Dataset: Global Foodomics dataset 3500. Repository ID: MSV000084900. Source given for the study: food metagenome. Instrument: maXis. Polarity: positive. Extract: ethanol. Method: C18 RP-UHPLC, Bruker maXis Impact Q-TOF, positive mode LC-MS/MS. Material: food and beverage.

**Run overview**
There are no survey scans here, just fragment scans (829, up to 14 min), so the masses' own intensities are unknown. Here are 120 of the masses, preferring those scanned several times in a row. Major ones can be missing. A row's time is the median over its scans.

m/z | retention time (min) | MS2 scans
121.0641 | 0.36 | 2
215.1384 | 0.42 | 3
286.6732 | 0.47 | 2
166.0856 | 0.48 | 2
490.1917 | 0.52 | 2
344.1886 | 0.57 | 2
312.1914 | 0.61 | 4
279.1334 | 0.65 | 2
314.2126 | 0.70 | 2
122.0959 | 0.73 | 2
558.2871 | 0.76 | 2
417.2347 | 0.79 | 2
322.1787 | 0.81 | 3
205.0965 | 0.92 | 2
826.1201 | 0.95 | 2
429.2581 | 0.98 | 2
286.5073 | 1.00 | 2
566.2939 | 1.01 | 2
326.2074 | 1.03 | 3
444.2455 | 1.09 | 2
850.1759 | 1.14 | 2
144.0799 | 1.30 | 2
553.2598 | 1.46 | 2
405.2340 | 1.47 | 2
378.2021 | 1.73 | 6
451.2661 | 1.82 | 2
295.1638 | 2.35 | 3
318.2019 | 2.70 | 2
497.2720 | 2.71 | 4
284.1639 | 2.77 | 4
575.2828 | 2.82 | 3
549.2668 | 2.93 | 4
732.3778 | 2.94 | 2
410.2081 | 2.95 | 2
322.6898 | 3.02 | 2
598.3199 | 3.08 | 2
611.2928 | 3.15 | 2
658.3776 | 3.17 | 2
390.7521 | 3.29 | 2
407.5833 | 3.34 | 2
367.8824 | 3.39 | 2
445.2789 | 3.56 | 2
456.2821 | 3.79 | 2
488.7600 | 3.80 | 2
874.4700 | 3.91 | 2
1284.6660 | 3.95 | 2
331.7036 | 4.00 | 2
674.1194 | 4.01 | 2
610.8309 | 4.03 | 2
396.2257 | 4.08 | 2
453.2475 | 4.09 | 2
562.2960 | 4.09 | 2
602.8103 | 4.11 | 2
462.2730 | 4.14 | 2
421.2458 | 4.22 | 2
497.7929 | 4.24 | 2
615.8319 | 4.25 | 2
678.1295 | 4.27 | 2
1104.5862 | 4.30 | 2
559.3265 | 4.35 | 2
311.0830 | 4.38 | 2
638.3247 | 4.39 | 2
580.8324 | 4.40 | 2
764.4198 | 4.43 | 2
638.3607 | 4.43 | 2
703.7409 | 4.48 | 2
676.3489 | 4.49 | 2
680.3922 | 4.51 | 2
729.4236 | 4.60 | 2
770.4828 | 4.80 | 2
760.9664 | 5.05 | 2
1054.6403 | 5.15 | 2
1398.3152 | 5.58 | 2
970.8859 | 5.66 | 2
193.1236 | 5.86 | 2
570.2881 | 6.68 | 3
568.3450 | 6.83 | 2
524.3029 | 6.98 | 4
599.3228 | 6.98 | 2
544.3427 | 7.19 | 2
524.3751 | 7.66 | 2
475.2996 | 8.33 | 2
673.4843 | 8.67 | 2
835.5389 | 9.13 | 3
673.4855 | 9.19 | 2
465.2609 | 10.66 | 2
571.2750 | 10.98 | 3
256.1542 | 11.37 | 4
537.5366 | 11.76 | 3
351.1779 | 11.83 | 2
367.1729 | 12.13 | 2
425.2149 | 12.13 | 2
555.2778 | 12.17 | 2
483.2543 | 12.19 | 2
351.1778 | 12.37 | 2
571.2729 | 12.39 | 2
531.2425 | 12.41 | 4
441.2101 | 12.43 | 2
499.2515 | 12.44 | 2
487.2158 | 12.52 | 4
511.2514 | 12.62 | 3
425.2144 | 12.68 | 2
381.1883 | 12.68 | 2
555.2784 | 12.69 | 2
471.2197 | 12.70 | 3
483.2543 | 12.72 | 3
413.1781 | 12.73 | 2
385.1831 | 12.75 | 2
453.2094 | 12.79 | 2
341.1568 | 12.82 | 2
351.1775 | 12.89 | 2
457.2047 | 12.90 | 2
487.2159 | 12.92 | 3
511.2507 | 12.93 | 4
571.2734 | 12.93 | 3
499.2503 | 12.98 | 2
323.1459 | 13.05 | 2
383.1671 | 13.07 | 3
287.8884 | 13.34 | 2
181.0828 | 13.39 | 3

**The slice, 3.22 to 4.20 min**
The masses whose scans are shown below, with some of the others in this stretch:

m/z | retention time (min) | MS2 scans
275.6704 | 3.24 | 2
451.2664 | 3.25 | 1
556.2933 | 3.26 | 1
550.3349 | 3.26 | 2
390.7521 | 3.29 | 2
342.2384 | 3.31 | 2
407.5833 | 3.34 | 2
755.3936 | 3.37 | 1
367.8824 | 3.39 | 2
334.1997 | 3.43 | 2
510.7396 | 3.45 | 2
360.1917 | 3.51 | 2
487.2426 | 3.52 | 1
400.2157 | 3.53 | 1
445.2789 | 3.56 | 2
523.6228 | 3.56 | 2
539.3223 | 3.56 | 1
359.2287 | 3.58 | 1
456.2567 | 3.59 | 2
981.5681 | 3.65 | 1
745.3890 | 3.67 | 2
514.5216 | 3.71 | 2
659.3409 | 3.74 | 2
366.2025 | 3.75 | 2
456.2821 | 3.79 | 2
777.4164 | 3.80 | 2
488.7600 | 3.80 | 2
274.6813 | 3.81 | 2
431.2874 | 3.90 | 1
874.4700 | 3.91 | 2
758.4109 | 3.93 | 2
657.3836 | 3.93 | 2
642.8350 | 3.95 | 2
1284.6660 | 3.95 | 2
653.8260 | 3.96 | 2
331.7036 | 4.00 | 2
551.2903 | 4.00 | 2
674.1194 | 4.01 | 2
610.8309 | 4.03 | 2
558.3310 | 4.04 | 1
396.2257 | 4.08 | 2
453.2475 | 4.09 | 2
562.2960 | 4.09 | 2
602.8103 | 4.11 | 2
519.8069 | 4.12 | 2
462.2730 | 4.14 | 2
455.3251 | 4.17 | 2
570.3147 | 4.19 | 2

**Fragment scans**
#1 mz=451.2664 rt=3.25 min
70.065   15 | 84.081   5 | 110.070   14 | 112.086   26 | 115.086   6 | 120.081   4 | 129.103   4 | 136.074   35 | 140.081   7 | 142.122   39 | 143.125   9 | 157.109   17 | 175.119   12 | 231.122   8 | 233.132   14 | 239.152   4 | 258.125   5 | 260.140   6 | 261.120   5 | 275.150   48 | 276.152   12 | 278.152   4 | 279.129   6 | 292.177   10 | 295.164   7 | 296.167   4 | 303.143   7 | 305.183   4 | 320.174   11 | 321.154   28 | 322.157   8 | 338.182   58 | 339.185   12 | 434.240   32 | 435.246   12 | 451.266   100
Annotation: Tentatively Arg-Tyr-Ile, CCC(C)C(NC(=O)C(Cc1ccc(O)cc1)NC(=O)C(N)CCCN=C(N)N)C(=O)O or a related isomer (C21H34N6O5, [M+H]+). Confidence 0.52. Likely class: Polypeptides.
Peaks: 451.266 C21H35N6O5+ precursor; 434.240 C21H32N5O5+ loss of NH3; 321.154 C15H21N4O4+; 295.164 C15H23N2O4+; 275.150 C14H19N4O2+; 175.119 C6H15N4O2+; 157.109 C6H13N4O+; 142.122 C8H16NO+; 140.081 C6H10N3O+; 136.074 C8H10NO+; 129.103 C6H13N2O+; 120.081 C8H10N+; 115.086 C5H11N2O+; 112.086 C5H10N3+; 110.070 C5H8N3+; 84.081 C5H10N+; 70.065 C4H8N+

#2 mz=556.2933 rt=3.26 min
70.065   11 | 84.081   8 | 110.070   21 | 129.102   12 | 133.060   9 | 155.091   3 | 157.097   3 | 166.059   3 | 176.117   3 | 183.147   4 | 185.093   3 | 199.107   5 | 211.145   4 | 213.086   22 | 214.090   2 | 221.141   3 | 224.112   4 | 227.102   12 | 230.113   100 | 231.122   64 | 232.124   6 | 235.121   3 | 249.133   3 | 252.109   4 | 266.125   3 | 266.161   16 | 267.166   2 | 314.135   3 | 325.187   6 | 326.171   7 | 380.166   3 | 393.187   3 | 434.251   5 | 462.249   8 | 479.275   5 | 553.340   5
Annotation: C25H42N5O9+; most likely C25H41N5O9 as [M+H]+. No structure assigned. This scan alone may not settle the call. Confidence 0.85.
Structure candidates for C25H41N5O9 [M+H]+, most likely first: CC(=O)NC(C(=O)NC(C(=O)NC(C(=O)N1CCCC1C(=O)N1CCCC1C(=O)O)C(C)C)C(C)O)C(C)O (in silico) (17%); not listed (83%)
Peaks: 326.171 C15H24N3O5+; 230.113 C9H16N3O4+; 227.102 C10H15N2O4+; 213.086 C9H13N2O4+; 199.107 C9H15N2O3+; 133.060 C4H9N2O3+; 129.102 C6H13N2O+; 110.070 C5H8N3+; 84.081 C5H10N+; 70.065 C4H8N+

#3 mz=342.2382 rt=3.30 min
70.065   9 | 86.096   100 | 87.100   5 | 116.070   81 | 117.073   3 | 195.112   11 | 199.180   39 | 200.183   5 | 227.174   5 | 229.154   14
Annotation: Tentatively Ile-Ile-Pro, CCC(C)C(N)C(=O)NC(C(=O)N1CCCC1C(=O)O)C(C)CC or a related isomer (C17H31N3O4, [M+H]+). Confidence 0.51.
Structure candidates for C17H31N3O4 [M+H]+, most likely first: Ile-Ile-Pro, CCC(C)C(N)C(=O)NC(C(=O)N1CCCC1C(=O)O)C(C)CC (6%); Ile-Leu-Pro, CCC(C)C(N)C(=O)NC(CC(C)C)C(=O)N1CCCC1C(=O)O (4%); not listed (90%)
Peaks: 229.154 C11H21N2O3+; 227.174 C12H23N2O2+; 199.180 C11H23N2O+; 195.112 C10H15N2O2+; 116.070 C5H10NO2+; 86.096 C5H12N+; 70.065 C4H8N+

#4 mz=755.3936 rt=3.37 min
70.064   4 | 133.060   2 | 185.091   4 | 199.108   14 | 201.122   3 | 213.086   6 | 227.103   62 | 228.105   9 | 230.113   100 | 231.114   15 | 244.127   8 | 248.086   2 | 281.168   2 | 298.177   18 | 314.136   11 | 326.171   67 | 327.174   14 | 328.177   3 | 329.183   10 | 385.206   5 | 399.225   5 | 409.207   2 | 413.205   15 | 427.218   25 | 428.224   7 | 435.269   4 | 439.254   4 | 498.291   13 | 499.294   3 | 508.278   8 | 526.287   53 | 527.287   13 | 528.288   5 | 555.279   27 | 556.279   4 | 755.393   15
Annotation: C33H55N8O12+; most likely C33H54N8O12 as [M+H]+. No structure assigned. Confidence 0.88.
Peaks: 755.393 C33H55N8O12+ precursor; 199.108 C9H15N2O3+; 185.091 C8H13N2O3+

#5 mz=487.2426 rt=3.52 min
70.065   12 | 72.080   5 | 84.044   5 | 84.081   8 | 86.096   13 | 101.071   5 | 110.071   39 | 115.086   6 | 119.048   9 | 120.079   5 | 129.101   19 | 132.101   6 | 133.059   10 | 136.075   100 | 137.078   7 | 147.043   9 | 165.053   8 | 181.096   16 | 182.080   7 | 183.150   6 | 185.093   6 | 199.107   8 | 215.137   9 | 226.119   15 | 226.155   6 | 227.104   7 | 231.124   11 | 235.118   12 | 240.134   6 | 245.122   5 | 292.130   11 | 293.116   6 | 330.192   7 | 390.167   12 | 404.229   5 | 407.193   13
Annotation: Best ion formula, uncertain: C21H35N4O9+. This spectrum alone may not be enough to confirm it. Confidence 0.58.
Peaks: 407.193 C19H27N4O6+; 404.229 C19H34NO8+ loss of C2HN3O; 390.167 C19H24N3O6+; 330.192 C16H28NO6+; 245.122 C9H17N4O4+; 240.134 C11H18N3O3+; 226.155 C11H20N3O2+; 226.119 C10H16N3O3+; 215.137 C10H19N2O3+; 199.107 C9H15N2O3+; 185.093 C8H13N2O3+; 183.150 C10H19N2O+; 182.080 C9H12NO3+; 181.096 C9H13N2O2+; 165.053 C9H9O3+; 147.043 C9H7O2+; 136.075 C8H10NO+; 133.059 C4H9N2O3+; 132.101 C6H14NO2+; 129.101 C6H13N2O+; 120.079 C8H10N+; 119.048 C8H7O+; 115.086 C5H11N2O+; 110.071 C5H8N3+; 101.071 C4H9N2O+; 86.096 C5H12N+; 84.081 C5H10N+; 84.044 C4H6NO+; 72.080 C4H10N+; 70.065 C4H8N+

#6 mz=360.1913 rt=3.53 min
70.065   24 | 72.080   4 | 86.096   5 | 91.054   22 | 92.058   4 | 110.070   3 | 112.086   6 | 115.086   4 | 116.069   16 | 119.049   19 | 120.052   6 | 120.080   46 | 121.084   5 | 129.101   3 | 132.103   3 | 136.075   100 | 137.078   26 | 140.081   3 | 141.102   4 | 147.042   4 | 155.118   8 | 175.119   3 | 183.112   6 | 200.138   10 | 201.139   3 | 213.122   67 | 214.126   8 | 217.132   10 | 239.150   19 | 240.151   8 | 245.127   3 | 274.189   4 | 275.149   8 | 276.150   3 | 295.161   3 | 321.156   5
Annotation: Best ion formula, uncertain: C19H26N3O4+. Confidence 0.66.
Structure candidates for C19H25N3O4 [M+H]+, most likely first: Phe-Pro-Pro, NC(Cc1ccccc1)C(=O)N1CCCC1C(=O)N1CCCC1C(=O)O (40%); Pro-Phe-Pro, O=C(NC(Cc1ccccc1)C(=O)N1CCCC1C(=O)O)C1CCCN1 (3%); not listed (57%)
Peaks: 274.189 C16H24N3O+ loss of C3H2O3; 217.132 C13H17N2O+; 213.122 C10H17N2O3+; 200.138 C9H18N3O2+; 183.112 C9H15N2O2+; 155.118 C8H15N2O+; 136.075 C8H10NO+; 120.080 C8H10N+; 119.049 C8H7O+; 116.069 C5H10NO2+; 112.086 C5H10N3+; 91.054 C7H7+; 86.096 C5H12N+; 70.065 C4H8N+

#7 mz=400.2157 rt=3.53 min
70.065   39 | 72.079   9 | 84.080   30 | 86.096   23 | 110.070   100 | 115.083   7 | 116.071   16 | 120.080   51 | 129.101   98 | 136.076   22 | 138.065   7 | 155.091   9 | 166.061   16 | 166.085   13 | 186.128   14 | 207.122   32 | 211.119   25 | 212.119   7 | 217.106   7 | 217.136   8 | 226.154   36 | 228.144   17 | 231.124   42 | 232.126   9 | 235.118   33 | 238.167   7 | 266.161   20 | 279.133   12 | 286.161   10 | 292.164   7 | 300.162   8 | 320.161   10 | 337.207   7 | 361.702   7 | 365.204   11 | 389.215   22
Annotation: Best ion formula, uncertain: C17H30N5O6+. This spectrum alone may not be enough to confirm it. Confidence 0.52.
Peaks: 320.161 C16H22N3O4+; 286.161 C14H24NO5+; 279.133 C14H19N2O4+; 238.167 C11H20N5O+; 228.144 C9H18N5O2+; 226.154 C11H20N3O2+; 212.119 C13H14N3+; 186.128 C13H16N+; 166.085 C9H12NO2+; 166.061 C7H8N3O2+; 155.091 C6H11N4O+; 138.065 C6H8N3O+; 136.076 C8H10NO+; 129.101 C6H13N2O+; 120.080 C8H10N+; 116.071 C5H10NO2+; 110.070 C5H8N3+; 86.096 C5H12N+; 84.080 C5H10N+; 72.079 C4H10N+; 70.065 C4H8N+

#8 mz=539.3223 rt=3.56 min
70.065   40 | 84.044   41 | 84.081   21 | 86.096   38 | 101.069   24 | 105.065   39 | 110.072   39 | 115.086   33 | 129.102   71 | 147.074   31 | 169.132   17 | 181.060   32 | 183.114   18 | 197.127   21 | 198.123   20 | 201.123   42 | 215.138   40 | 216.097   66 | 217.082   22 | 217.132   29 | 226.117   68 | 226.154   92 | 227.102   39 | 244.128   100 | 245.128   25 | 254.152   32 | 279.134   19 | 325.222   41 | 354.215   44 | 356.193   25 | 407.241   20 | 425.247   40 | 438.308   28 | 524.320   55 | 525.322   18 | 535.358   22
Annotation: C30H43N4O5+; most likely C30H42N4O5 as [M+H]+. No structure assigned. This scan alone may not settle the call. Confidence 0.91.
Structure candidates for C30H42N4O5 [M+H]+, most likely first: COc1ccc(C=CC(=O)N2CCCCNCCCNC(c3ccc(O)cc3)CC(=O)NCCC2)cc1OC (in silico) (12%); not listed (88%)
Peaks: 438.308 C27H40N3O2+; 407.241 C24H31N4O2+; 356.193 C20H26N3O3+; 354.215 C21H28N3O2+; 325.222 C16H29N4O3+; 279.134 C14H19N2O4+; 245.128 C14H17N2O2+; 244.128 C10H18N3O4+; 227.102 C10H15N2O4+; 226.154 C11H20N3O2+; 226.117 C10H16N3O3+; 217.132 C13H17N2O+; 217.082 C8H13N2O5+; 216.097 C8H14N3O4+; 215.138 C10H19N2O3+; 201.123 C9H17N2O3+; 198.123 C9H16N3O2+; 197.127 C10H17N2O2+; 183.114 C9H15N2O2+; 181.060 C8H9N2O3+; 169.132 C9H17N2O+; 147.074 C5H11N2O3+; 129.102 C6H13N2O+; 115.086 C5H11N2O+; 105.065 C3H9N2O2+; 101.069 C4H9N2O+; 86.096 C5H12N+; 84.081 C5H10N+; 84.044 C4H6NO+; 70.065 C4H8N+

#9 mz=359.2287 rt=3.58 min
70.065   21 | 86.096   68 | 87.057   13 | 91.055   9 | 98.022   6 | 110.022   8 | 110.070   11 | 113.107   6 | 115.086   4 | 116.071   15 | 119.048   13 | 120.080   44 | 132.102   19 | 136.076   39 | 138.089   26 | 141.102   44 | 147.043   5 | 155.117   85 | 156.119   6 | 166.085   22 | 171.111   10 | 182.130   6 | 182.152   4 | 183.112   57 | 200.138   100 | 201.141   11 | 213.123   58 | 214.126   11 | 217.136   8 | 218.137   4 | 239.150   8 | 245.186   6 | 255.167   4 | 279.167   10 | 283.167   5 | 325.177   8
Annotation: C16H31N4O5+; most likely C16H30N4O5 as [M+H]+. No structure assigned. Confidence 0.95. Likely class: Polypeptides.
Peaks: 283.167 C14H23N2O4+ loss of C2H8N2O; 245.186 C12H25N2O3+; 239.150 C11H19N4O2+; 213.123 C10H17N2O3+; 200.138 C9H18N3O2+; 183.112 C9H15N2O2+; 182.130 C9H16N3O+; 171.111 C8H15N2O2+; 166.085 C9H12NO2+; 155.117 C8H15N2O+; 147.043 C9H7O2+; 141.102 C7H13N2O+; 136.076 C8H10NO+; 132.102 C6H14NO2+; 120.080 C8H10N+; 119.048 C8H7O+; 116.071 C5H10NO2+; 115.086 C5H11N2O+; 113.107 C6H13N2+; 110.070 C5H8N3+; 98.022 C4H4NO2+; 91.055 C7H7+; 87.057 C3H7N2O+; 86.096 C5H12N+; 70.065 C4H8N+

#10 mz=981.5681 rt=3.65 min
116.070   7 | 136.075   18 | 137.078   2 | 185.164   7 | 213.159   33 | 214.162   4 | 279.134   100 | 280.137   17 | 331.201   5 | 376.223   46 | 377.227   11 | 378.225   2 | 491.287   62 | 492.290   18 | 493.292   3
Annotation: C50H77N8O12+; most likely C25H38N4O6 as [2M+H]+. No structure assigned. Another ion of the same compound would help confirm this. Confidence 0.79.
Peaks: 213.159 C11H21N2O2+; 185.164 C10H21N2O+; 136.075 C8H10NO+; 116.070 C5H10NO2+

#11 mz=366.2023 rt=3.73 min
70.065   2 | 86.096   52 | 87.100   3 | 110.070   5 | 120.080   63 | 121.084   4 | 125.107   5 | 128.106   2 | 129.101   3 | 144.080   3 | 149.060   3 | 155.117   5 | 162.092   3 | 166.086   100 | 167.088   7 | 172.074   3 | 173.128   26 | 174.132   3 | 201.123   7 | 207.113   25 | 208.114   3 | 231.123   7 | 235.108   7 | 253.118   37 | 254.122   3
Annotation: C18H28N3O5+; most likely C18H27N3O5 as [M+H]+. No structure assigned. Confidence 0.99. Likely class: Polypeptides.
Structure candidates for C18H27N3O5 [M+H]+, most likely first: Leu-Ser-Phe, CC(C)CC(N)C(=O)NC(CO)C(=O)NC(Cc1ccccc1)C(=O)O (21%); Ile-Ser-Phe, CCC(C)C(N)C(=O)NC(CO)C(=O)NC(Cc1ccccc1)C(=O)O (9%); not listed (70%)
Peaks: 253.118 C12H17N2O4+; 235.108 C12H15N2O3+; 231.123 C11H19O5+; 207.113 C11H15N2O2+; 201.123 C9H17N2O3+; 173.128 C8H17N2O2+; 166.086 C9H12NO2+; 155.117 C8H15N2O+; 125.107 C7H13N2+; 120.080 C8H10N+; 110.070 C5H8N3+; 86.096 C5H12N+

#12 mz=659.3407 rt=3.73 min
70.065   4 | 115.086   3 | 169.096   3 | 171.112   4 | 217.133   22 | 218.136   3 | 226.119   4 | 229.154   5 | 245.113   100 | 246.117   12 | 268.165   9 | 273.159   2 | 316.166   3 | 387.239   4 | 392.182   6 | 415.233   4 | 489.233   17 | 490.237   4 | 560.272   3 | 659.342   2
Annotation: Likely CC(NC(=O)C(N)C(C)C)C(=O)N1CCCC1C(=O)NC(Cc1ccccc1)C(=O)N1CCCC1C(=O)NC(CCC(=O)O)C(=O)O or a close isomer (C32H46N6O9, [M+H]+). Confidence 0.80. Likely class: Carboxylic acids and derivatives.
Peaks: 659.342 C32H47N6O9+ precursor; 268.165 C13H22N3O3+; 229.154 C11H21N2O3+; 217.133 C13H17N2O+; 70.065 C4H8N+

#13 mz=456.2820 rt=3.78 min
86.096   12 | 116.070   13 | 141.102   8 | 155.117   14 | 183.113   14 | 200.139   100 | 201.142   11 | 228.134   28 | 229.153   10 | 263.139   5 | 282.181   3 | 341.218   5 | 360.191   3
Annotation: C21H38N5O6+; most likely C21H37N5O6 as [M+H]+. No structure assigned. This scan alone may not settle the call. Confidence 0.89.
Peaks: 341.218 C16H29N4O4+; 263.139 C14H19N2O3+; 229.153 C11H21N2O3+; 228.134 C10H18N3O3+; 200.139 C9H18N3O2+; 183.113 C9H15N2O2+; 155.117 C8H15N2O+; 141.102 C7H13N2O+; 116.070 C5H10NO2+; 86.096 C5H12N+

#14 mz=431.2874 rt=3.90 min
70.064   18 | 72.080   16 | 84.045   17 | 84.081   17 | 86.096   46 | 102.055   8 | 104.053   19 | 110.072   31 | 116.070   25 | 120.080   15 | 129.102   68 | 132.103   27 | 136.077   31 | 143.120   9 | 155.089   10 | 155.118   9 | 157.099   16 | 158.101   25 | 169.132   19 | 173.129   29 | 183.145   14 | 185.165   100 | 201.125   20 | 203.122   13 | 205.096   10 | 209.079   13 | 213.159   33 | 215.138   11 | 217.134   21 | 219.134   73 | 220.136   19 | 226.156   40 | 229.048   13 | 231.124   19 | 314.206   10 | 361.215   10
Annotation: C20H39N4O6+; most likely C20H38N4O6 as [M+H]+. No structure assigned. This scan alone may not settle the call. Confidence 0.82.
Peaks: 314.206 C15H28N3O4+; 226.156 C11H20N3O2+; 219.134 C9H19N2O4+; 217.134 C13H17N2O+; 215.138 C10H19N2O3+; 213.159 C11H21N2O2+; 205.096 C11H13N2O2+; 185.165 C10H21N2O+; 173.129 C8H17N2O2+; 169.132 C9H17N2O+; 155.118 C8H15N2O+; 136.077 C8H10NO+; 132.103 C6H14NO2+; 129.102 C6H13N2O+; 120.080 C8H10N+; 116.070 C5H10NO2+; 110.072 C5H8N3+; 102.055 C4H8NO2+; 86.096 C5H12N+; 84.081 C5H10N+; 84.045 C4H6NO+; 72.080 C4H10N+; 70.064 C4H8N+

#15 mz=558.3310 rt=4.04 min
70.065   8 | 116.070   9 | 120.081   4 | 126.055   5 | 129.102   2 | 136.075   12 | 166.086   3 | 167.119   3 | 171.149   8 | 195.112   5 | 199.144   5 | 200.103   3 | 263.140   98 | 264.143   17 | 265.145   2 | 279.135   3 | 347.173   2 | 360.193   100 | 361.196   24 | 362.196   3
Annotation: Likely CC(C)C(N)C(=O)NC(C(=O)N1CCCC1C(=O)N1CCCC1C(=O)NC(Cc1ccccc1)C(=O)O)C(C)C or a close isomer (C29H43N5O6, [M+H]+). Confidence 0.78. Likely class: Polypeptides.
Peaks: 360.193 C19H26N3O4+; 199.144 C10H19N2O2+; 195.112 C10H15N2O2+; 171.149 C9H19N2O+; 136.075 C8H10NO+; 126.055 C6H8NO2+; 116.070 C5H10NO2+; 70.065 C4H8N+

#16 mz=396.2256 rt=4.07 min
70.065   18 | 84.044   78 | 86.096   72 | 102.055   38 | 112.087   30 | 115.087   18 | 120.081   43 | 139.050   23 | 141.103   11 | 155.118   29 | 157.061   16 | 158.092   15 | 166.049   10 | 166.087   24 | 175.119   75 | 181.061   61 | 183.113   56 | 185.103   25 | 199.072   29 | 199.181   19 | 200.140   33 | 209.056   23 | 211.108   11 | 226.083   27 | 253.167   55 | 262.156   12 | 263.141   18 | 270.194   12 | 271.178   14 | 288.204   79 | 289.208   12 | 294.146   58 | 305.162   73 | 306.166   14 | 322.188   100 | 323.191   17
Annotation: Best ion formula, uncertain: C18H35KN3O4+. Another ion of the same compound would help confirm this. Confidence 0.60.
Peaks: 322.188 C15H29KN3O2+ loss of C3H6O2; 305.162 C15H26KN2O2+ loss of C3H9NO2; 294.146 C14H25KNO3+; 263.141 C14H24KO2+; 262.156 C14H25KNO+; 226.083 C9H17KNO3+; 200.140 C9H18N3O2+; 199.181 C11H23N2O+; 185.103 C7H18KN2O+; 166.087 C9H12NO2+; 166.049 C8H8NO3+; 158.092 C6H12N3O2+; 155.118 C8H15N2O+; 141.103 C7H13N2O+; 120.081 C8H10N+; 115.087 C5H11N2O+; 112.087 C5H10N3+; 102.055 C4H8NO2+; 86.096 C5H12N+; 84.044 C4H6NO+; 70.065 C4H8N+

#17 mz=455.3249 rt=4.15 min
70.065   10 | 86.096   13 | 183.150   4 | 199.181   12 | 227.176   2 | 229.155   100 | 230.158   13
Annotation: Best ion formula, uncertain: C23H43N4O5+. This scan alone may not settle the call. Confidence 0.83.
Peaks: 229.155 C11H21N2O3+; 199.181 C11H23N2O+; 183.150 C10H19N2O+; 86.096 C5H12N+; 70.065 C4H8N+

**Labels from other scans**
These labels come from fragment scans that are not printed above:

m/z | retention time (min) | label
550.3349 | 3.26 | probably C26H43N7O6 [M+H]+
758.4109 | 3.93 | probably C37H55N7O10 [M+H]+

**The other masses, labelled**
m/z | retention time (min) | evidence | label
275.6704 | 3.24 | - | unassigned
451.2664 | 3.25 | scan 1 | tentatively Arg-Tyr-Ile or an isomer, C21H34N6O5 [M+H]+
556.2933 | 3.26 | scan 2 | probably C25H41N5O9 [M+H]+
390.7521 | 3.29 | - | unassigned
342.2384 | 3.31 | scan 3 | tentatively Ile-Ile-Pro or an isomer, C17H31N3O4 [M+H]+
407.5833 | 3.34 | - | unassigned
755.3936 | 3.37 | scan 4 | probably C33H54N8O12 [M+H]+
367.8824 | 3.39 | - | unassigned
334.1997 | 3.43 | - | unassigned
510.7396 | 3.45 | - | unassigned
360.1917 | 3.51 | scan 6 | tentatively C19H26N3O4+
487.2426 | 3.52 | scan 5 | tentatively C21H35N4O9+
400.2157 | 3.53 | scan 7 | tentatively C17H30N5O6+
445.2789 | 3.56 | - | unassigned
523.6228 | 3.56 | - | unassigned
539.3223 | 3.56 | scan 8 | probably C30H42N4O5 [M+H]+
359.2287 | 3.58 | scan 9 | probably C16H30N4O5 [M+H]+
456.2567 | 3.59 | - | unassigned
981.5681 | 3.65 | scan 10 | probably C25H38N4O6 [2M+H]+
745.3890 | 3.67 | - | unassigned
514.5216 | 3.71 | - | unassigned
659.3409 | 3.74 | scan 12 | likely CC(NC(=O)C(N)C(C)C)C(=O)N1CCCC1C(=O)NC(Cc1ccccc1)C(=O)N1CCCC1C(=O)NC(CCC(=O)O)C(=O)O or an isomer, C32H46N6O9 [M+H]+
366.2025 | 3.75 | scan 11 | probably C18H27N3O5 [M+H]+
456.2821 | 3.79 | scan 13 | probably C21H37N5O6 [M+H]+
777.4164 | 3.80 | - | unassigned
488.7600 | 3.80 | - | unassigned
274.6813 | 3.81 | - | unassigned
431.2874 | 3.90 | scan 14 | probably C20H38N4O6 [M+H]+
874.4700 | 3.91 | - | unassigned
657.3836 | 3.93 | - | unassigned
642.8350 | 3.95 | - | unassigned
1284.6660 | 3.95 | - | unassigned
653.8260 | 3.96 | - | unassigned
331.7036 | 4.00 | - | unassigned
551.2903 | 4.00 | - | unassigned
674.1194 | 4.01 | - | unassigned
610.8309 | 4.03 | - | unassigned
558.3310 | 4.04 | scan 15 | likely CC(C)C(N)C(=O)NC(C(=O)N1CCCC1C(=O)N1CCCC1C(=O)NC(Cc1ccccc1)C(=O)O)C(C)C or an isomer, C29H43N5O6 [M+H]+
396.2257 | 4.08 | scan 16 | tentatively C18H35KN3O4+
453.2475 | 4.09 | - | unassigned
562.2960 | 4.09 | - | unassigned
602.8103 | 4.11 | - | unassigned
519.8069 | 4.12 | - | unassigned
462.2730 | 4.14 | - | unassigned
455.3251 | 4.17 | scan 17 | tentatively C23H43N4O5+
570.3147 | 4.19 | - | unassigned